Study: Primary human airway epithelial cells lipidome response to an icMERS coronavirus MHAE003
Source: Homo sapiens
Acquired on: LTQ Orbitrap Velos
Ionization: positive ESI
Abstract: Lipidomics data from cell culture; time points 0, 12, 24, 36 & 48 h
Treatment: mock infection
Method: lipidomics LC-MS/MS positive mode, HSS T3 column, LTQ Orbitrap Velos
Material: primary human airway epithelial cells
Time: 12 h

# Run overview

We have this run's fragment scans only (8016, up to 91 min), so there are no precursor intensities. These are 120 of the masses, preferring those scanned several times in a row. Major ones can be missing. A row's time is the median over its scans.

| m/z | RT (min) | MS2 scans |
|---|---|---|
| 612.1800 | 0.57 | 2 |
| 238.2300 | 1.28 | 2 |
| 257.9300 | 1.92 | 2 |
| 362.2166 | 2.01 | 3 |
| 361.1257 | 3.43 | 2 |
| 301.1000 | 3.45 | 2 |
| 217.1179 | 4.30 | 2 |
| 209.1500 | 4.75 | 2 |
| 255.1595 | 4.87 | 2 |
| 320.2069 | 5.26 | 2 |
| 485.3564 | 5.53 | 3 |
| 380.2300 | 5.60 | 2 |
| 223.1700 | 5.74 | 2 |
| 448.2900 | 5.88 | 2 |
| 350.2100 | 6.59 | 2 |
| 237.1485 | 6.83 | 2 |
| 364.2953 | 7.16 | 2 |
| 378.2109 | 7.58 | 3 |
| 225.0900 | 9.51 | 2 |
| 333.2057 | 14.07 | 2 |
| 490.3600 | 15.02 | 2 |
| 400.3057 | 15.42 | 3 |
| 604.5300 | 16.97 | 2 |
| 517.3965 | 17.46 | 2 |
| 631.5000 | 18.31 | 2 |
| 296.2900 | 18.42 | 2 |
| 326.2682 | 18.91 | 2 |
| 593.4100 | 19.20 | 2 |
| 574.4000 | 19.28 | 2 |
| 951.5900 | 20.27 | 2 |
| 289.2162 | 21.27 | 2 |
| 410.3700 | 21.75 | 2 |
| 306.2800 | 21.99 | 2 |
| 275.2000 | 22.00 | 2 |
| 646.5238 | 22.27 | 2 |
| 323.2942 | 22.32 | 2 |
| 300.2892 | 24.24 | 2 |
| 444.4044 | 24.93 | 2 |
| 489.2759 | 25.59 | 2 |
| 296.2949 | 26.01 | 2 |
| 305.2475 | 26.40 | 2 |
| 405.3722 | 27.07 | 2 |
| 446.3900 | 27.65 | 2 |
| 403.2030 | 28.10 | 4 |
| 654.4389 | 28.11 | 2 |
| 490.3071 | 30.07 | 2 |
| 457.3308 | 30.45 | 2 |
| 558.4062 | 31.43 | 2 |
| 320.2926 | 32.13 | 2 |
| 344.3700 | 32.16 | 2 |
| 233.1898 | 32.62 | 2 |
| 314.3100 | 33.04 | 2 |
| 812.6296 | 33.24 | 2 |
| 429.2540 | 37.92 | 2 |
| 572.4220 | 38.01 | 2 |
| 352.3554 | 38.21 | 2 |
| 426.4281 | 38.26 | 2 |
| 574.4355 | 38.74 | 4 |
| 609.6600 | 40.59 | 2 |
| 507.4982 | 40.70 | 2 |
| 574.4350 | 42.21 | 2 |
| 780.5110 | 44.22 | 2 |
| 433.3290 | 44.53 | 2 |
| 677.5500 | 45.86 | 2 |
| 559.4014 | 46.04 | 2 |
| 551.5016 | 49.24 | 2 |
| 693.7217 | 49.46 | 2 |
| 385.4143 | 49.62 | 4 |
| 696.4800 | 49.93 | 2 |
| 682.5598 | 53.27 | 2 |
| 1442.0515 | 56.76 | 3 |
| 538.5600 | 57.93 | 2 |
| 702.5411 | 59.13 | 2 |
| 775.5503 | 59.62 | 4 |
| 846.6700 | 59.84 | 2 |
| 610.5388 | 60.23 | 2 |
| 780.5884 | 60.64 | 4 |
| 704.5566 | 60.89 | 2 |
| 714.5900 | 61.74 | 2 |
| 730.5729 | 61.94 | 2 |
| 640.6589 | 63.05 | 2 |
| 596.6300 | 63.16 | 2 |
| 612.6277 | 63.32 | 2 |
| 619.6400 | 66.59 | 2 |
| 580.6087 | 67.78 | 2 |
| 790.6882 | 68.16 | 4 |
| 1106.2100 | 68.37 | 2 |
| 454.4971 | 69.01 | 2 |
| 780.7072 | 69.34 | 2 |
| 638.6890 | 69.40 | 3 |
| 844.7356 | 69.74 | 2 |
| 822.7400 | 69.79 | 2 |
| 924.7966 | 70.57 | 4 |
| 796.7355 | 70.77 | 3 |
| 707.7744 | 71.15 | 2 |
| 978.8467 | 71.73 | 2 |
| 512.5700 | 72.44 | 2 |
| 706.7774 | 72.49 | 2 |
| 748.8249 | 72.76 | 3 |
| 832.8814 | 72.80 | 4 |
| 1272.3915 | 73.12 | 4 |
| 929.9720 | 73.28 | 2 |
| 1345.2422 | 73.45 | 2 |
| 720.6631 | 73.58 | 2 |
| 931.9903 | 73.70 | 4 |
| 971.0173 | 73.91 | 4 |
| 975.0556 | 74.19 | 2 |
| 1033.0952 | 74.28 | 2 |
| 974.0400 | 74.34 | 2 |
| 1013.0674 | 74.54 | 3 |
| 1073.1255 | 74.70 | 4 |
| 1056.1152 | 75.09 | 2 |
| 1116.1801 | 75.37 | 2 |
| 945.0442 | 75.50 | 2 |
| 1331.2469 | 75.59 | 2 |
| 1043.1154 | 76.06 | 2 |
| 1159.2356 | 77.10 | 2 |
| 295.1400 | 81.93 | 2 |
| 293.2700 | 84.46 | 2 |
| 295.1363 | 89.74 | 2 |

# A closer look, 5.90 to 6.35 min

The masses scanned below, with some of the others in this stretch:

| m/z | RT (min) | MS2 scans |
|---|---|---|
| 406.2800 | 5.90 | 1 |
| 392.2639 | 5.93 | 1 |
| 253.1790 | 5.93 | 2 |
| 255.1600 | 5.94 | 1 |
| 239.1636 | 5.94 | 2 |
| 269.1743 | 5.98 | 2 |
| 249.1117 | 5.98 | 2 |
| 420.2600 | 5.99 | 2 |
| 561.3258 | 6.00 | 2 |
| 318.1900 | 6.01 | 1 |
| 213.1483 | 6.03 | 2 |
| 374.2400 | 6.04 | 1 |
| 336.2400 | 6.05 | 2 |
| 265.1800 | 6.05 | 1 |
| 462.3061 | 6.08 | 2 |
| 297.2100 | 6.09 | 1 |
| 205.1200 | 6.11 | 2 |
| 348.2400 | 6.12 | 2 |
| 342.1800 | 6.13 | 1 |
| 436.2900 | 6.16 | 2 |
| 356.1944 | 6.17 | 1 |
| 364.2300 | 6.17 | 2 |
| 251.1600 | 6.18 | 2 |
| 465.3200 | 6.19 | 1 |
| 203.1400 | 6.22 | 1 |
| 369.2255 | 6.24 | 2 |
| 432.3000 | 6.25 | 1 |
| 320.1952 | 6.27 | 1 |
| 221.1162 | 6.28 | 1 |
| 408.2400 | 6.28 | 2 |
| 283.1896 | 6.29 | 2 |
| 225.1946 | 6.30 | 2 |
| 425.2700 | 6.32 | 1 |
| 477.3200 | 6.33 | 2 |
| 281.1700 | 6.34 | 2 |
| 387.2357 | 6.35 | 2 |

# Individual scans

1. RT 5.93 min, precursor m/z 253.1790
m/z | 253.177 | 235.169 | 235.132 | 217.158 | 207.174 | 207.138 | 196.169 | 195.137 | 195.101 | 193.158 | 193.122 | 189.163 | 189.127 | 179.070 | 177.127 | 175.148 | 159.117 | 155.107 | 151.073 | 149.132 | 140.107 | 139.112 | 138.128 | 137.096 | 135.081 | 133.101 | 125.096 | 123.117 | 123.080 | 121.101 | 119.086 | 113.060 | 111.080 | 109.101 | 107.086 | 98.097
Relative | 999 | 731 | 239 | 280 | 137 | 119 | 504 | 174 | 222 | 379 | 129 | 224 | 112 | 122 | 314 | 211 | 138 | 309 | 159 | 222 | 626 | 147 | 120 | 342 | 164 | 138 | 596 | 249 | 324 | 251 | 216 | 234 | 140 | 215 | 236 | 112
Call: Losses from the precursor: H2O to 235.169, 2 H2O to 217.158, C2H4O2 to 193.158, CH2O2 + H2O to 189.163. By mass alone: 149.132 C11H17+, 133.101 C10H13+, 123.117 C9H15+, 121.101 C9H13+, 119.086 C9H11+, 109.101 C8H13+, 107.086 C8H11+. No formula scored well. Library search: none.

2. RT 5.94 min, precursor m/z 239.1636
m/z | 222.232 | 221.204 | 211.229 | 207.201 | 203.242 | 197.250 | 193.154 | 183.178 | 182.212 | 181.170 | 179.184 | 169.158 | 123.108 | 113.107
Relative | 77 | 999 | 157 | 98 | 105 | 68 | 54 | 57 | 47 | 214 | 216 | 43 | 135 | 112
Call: Composition C14H23O3+; not identified further. This scan alone may not settle the call. Some main peaks are unassigned, so the spectrum may be mixed.

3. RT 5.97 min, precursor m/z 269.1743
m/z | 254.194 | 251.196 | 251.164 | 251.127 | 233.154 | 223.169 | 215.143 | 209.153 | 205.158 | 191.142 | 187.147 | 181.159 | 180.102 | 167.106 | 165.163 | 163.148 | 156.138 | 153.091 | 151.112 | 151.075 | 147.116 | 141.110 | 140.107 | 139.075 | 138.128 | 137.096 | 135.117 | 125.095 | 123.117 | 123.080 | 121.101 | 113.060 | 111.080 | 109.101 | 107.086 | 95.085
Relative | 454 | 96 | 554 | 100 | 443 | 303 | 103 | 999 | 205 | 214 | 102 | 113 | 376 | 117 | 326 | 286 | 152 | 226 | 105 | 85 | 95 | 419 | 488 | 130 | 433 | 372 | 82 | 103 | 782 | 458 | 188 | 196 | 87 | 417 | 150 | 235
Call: Composition C15H25O4+; not identified further.
Peak formulas, by exact mass: 251.164 C15H23O3+ | 233.154 C15H21O2+ | 223.169 C14H23O2+ | 215.143 C15H19O+ | 209.153 C13H21O2+ | 205.158 C14H21O+ | 191.142 C13H19O+ | 187.147 C14H19+ | 181.159 C12H21O+ | 167.106 C10H15O2+ | 165.163 C12H21+ | 163.148 C12H19+ | 153.091 C9H13O2+ | 151.112 C10H15O+ | 151.075 C9H11O2+ | 147.116 C11H15+ | 139.075 C8H11O2+ | 137.096 C9H13O+ | 135.117 C10H15+ | 125.095 C8H13O+ | 123.117 C9H15+ | 123.080 C8H11O+ | 121.101 C9H13+ | 113.060 C6H9O2+ | 111.080 C7H11O+ | 109.101 C8H13+ | 107.086 C8H11+ | 95.085 C7H11+

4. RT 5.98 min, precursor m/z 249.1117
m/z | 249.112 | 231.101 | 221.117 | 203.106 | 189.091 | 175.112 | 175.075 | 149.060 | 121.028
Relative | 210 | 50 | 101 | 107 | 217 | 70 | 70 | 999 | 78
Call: Composition C14H17O4+; not identified further.
Peak formulas, by exact mass: 249.112 precursor | 231.101 C14H15O3+ | 221.117 C13H17O3+ | 203.106 C13H15O2+ | 189.091 C12H13O2+ | 175.112 C12H15O+ | 175.075 C11H11O2+ | 149.060 C9H9O2+ | 121.028 C7H5O2+

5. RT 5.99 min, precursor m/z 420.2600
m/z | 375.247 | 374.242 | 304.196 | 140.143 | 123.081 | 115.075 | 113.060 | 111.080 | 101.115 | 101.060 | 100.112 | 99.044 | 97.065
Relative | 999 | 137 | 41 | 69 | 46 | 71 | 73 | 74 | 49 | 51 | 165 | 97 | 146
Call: By mass alone: 140.143 C9H18N+, 100.112 C6H14N+. No formula scored well. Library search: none.

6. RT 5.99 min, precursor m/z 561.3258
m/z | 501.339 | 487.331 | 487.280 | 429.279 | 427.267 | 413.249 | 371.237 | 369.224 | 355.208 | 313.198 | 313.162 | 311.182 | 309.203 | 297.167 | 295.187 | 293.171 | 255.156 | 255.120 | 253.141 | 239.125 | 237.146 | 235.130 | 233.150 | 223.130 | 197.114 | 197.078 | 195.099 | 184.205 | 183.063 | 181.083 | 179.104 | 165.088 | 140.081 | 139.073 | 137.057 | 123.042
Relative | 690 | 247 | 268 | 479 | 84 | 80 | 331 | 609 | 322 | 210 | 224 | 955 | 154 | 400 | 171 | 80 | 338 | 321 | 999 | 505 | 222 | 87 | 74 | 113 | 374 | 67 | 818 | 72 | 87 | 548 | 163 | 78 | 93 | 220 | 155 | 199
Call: Ion formula probably C26H50NaO11+.
Peak formulas, by exact mass: 429.279 C21H42NaO7+ | 413.249 C20H38NaO7+ | 369.224 C18H34NaO6+ | 355.208 C17H32NaO6+ | 313.198 C15H30NaO5+ | 313.162 C14H26NaO6+ | 311.182 C15H28NaO5+ | 309.203 C16H30NaO4+ | 297.167 C14H26NaO5+ | 295.187 C15H28NaO4+ | 293.171 C15H26NaO4+ | 255.156 C12H24NaO4+ | 255.120 C11H20NaO5+ | 253.141 C12H22NaO4+ | 239.125 C11H20NaO4+ | 237.146 C12H22NaO3+ | 235.130 C12H20NaO3+ | 233.150 C13H22NaO2+ | 223.130 C11H20NaO3+ | 197.114 C9H18NaO3+ | 197.078 C8H14NaO4+ | 195.099 C9H16NaO3+ | 183.063 C7H12NaO4+ | 181.083 C8H14NaO3+ | 179.104 C9H16NaO2+ | 165.088 C8H14NaO2+ | 139.073 C6H12NaO2+ | 137.057 C6H10NaO2+ | 123.042 C5H8NaO2+

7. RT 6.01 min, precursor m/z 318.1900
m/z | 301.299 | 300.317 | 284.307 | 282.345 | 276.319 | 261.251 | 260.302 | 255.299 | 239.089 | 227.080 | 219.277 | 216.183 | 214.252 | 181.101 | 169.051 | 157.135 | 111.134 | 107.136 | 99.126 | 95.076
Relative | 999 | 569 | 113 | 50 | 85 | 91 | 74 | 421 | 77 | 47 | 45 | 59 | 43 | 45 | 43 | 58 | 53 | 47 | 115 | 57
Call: Ion formula probably C15H28NO6+. This scan alone may not settle the call.

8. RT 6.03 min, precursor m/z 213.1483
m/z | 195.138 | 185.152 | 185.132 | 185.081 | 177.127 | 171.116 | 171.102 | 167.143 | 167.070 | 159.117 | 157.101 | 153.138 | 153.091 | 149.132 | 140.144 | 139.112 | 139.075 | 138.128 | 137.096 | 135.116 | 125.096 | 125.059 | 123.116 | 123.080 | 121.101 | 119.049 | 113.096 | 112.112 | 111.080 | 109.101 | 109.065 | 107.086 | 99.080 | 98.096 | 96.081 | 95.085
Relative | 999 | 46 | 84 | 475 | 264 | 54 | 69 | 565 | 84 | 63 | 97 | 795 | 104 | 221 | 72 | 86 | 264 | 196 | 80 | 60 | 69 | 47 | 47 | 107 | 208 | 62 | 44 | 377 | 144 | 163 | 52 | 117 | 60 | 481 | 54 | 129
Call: C12H21O3+; most likely C12H20O3 as [M+H]+. No structure assigned.
Peak formulas, by exact mass: 195.138 C12H19O2+ | 185.152 C11H21O2+ | 177.127 C12H17O+ | 171.102 C9H15O3+ | 167.143 C11H19O+ | 159.117 C12H15+ | 153.091 C9H13O2+ | 149.132 C11H17+ | 139.112 C9H15O+ | 139.075 C8H11O2+ | 137.096 C9H13O+ | 135.116 C10H15+ | 125.096 C8H13O+ | 125.059 C7H9O2+ | 123.116 C9H15+ | 123.080 C8H11O+ | 121.101 C9H13+ | 113.096 C7H13O+ | 111.080 C7H11O+ | 109.101 C8H13+ | 109.065 C7H9O+ | 107.086 C8H11+ | 99.080 C6H11O+ | 95.085 C7H11+

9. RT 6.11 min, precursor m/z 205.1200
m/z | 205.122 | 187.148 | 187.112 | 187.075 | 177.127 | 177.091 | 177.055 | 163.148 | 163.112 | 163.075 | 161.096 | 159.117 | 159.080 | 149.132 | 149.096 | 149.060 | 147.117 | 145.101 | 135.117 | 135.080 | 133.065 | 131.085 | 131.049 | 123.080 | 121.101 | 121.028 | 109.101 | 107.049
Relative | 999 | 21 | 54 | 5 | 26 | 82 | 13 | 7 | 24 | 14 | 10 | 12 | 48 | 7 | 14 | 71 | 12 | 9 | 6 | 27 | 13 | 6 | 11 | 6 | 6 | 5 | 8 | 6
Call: C13H17O2+; most likely C13H16O2 as [M+H]+. No structure assigned.
Peak formulas, by exact mass: 205.122 precursor | 187.112 C13H15O+ | 177.127 C12H17O+ | 177.091 C11H13O2+ | 163.112 C11H15O+ | 163.075 C10H11O2+ | 161.096 C11H13O+ | 159.117 C12H15+ | 159.080 C11H11O+ | 149.132 C11H17+ | 149.096 C10H13O+ | 149.060 C9H9O2+ | 147.117 C11H15+ | 145.101 C11H13+ | 135.117 C10H15+ | 135.080 C9H11O+ | 133.065 C9H9O+ | 131.085 C10H11+ | 131.049 C9H7O+ | 123.080 C8H11O+ | 121.101 C9H13+ | 121.028 C7H5O2+ | 109.101 C8H13+ | 107.049 C7H7O+

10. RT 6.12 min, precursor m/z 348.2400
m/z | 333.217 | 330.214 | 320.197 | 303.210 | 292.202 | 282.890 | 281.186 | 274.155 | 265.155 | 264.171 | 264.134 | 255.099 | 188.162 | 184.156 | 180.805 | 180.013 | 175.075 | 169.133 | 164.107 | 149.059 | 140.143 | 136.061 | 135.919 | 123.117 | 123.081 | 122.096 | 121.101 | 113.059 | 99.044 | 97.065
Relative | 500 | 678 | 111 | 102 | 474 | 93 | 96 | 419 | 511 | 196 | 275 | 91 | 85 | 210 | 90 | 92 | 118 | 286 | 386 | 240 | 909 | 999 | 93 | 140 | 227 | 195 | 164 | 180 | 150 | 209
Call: By mass alone: 140.143 C9H18N+, 123.117 C9H15+, 122.096 C8H12N+, 121.101 C9H13+. No formula scored well. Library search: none.

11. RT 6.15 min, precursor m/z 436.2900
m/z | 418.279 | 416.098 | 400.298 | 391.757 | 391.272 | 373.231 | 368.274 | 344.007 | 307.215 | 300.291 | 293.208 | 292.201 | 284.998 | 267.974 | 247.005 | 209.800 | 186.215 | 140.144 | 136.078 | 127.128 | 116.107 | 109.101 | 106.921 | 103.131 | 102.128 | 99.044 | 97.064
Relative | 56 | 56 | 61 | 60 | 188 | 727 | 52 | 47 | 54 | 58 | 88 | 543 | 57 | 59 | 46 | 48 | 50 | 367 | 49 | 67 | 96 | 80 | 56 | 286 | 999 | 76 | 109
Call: By mass alone: 140.144 C9H18N+, 109.101 C8H13+, 102.128 C6H16N+, 99.044 C5H7O2+. No formula scored well. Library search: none.

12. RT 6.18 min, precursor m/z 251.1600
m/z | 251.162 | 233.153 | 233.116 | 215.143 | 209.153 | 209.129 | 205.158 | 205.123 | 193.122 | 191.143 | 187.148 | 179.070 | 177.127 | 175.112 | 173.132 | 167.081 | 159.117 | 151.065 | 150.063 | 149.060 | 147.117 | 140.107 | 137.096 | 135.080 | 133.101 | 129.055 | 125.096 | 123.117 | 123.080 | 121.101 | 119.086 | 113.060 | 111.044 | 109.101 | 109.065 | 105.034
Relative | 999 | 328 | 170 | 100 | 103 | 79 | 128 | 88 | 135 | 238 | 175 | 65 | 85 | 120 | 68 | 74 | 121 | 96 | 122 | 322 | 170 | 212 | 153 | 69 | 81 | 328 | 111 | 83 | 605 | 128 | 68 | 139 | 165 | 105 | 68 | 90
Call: By mass alone: 123.117 C9H15+, 109.101 C8H13+. No formula scored well. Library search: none.

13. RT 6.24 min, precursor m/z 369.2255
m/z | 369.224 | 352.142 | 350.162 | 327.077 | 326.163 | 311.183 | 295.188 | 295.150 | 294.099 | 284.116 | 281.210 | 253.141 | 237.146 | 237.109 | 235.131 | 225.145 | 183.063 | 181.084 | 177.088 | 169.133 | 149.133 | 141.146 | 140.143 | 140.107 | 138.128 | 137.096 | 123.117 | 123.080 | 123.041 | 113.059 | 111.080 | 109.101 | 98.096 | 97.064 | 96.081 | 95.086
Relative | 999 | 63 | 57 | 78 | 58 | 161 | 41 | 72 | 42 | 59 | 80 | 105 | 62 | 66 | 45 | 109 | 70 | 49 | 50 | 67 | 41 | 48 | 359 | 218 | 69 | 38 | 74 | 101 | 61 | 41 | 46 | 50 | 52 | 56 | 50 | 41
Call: By mass alone: 149.133 C11H17+, 140.143 C9H18N+, 138.128 C9H16N+, 123.117 C9H15+, 109.101 C8H13+, 98.096 C6H12N+, 96.081 C6H10N+, 95.086 C7H11+. No formula scored well. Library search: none.

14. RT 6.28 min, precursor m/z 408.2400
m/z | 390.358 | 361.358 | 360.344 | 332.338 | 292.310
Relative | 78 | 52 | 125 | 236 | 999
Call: Ion formula probably C22H35ClN3O2+. Some main peaks are unassigned, so the spectrum may be mixed.

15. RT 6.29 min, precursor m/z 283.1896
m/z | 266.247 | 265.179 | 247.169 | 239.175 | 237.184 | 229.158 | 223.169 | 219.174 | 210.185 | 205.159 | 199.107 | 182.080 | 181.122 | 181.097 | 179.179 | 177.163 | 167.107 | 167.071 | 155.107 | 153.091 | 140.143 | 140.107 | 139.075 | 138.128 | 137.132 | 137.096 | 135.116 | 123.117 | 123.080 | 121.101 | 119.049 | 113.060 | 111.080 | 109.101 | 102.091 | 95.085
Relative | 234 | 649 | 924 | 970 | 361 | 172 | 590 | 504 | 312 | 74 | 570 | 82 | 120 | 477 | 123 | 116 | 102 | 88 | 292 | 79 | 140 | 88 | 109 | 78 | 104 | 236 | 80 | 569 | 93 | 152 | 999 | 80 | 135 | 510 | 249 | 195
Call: Ion formula probably C16H27O4+.
Peak formulas, by exact mass: 265.179 C16H25O3+ | 247.169 C16H23O2+ | 237.184 C15H25O2+ | 229.158 C16H21O+ | 223.169 C14H23O2+ | 219.174 C15H23O+ | 205.159 C14H21O+ | 181.122 C11H17O2+ | 179.179 C13H23+ | 177.163 C13H21+ | 167.107 C10H15O2+ | 167.071 C9H11O3+ | 155.107 C9H15O2+ | 153.091 C9H13O2+ | 139.075 C8H11O2+ | 137.132 C10H17+ | 137.096 C9H13O+ | 135.116 C10H15+ | 123.117 C9H15+ | 123.080 C8H11O+ | 121.101 C9H13+ | 119.049 C8H7O+ | 113.060 C6H9O2+ | 111.080 C7H11O+ | 109.101 C8H13+ | 95.085 C7H11+

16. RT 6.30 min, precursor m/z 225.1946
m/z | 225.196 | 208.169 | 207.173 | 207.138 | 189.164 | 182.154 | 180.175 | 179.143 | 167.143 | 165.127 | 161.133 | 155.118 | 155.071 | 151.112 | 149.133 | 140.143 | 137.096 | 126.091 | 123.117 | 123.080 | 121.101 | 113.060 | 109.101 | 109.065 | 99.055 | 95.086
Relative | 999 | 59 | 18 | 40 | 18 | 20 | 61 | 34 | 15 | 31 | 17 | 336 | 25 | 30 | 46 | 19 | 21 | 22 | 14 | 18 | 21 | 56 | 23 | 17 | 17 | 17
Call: C13H25N2O+; most likely C13H24N2O as [M+H]+. No structure assigned.
Peak formulas, by exact mass: 225.196 precursor | 208.169 C13H22NO+ | 182.154 C11H20NO+ | 180.175 C12H22N+ | 179.143 C12H19O+ | 167.143 C11H19O+ | 165.127 C11H17O+ | 161.133 C12H17+ | 155.118 C8H15N2O+ | 151.112 C10H15O+ | 149.133 C11H17+ | 140.143 C9H18N+ | 137.096 C9H13O+ | 126.091 C7H12NO+ | 123.117 C9H15+ | 123.080 C8H11O+ | 121.101 C9H13+ | 109.101 C8H13+ | 109.065 C7H9O+ | 99.055 C4H7N2O+ | 95.086 C7H11+

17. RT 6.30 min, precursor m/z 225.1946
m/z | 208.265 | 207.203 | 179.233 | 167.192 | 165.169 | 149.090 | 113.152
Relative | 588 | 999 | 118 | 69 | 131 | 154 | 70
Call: Composition C13H25N2O+; not identified further. This scan alone may not settle the call. Some main peaks are unassigned, so the spectrum may be mixed.

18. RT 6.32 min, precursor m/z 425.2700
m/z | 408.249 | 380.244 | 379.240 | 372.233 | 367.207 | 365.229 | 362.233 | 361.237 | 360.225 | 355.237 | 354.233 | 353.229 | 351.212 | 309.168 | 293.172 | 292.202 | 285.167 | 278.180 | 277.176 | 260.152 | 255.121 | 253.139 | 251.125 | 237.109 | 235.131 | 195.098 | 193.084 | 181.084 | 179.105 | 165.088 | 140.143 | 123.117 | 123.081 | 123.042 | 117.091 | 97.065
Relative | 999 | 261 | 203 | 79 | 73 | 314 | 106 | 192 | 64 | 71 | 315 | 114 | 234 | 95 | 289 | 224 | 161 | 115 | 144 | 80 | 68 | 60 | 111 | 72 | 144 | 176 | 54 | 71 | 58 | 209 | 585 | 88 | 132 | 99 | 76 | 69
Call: By mass alone: 140.143 C9H18N+, 123.117 C9H15+. No formula scored well. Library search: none.

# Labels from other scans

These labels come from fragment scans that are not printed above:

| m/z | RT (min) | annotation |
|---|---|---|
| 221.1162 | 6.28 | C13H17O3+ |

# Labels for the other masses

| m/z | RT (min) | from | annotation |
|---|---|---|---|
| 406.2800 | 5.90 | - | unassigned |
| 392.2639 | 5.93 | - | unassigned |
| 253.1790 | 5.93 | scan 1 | unassigned |
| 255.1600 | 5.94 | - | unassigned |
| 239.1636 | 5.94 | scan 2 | probably C14H23O3+ (the spectrum may be mixed) |
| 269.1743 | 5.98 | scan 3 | C15H25O4+ |
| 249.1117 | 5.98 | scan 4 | C14H17O4+ |
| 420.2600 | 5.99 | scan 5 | unassigned |
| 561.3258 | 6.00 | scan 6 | tentatively C26H50NaO11+ |
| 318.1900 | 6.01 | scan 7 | tentatively C15H28NO6+ |
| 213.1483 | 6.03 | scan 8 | probably C12H20O3 [M+H]+ |
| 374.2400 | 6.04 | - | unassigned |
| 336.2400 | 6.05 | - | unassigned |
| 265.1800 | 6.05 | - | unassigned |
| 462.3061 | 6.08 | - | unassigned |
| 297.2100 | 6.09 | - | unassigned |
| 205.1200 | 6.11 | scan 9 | probably C13H16O2 [M+H]+ |
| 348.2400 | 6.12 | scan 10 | unassigned |
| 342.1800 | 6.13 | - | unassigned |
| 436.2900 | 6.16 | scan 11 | unassigned |
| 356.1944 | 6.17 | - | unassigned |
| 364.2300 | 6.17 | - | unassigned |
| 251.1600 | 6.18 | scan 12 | unassigned |
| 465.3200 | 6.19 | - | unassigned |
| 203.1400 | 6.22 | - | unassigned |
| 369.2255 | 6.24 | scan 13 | unassigned |
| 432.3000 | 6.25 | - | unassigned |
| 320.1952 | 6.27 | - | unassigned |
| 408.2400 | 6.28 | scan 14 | tentatively C22H35ClN3O2+ (the spectrum may be mixed) |
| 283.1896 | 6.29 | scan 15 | tentatively C16H27O4+ |
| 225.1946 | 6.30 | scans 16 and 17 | probably C13H24N2O [M+H]+ |
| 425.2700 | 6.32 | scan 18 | unassigned |
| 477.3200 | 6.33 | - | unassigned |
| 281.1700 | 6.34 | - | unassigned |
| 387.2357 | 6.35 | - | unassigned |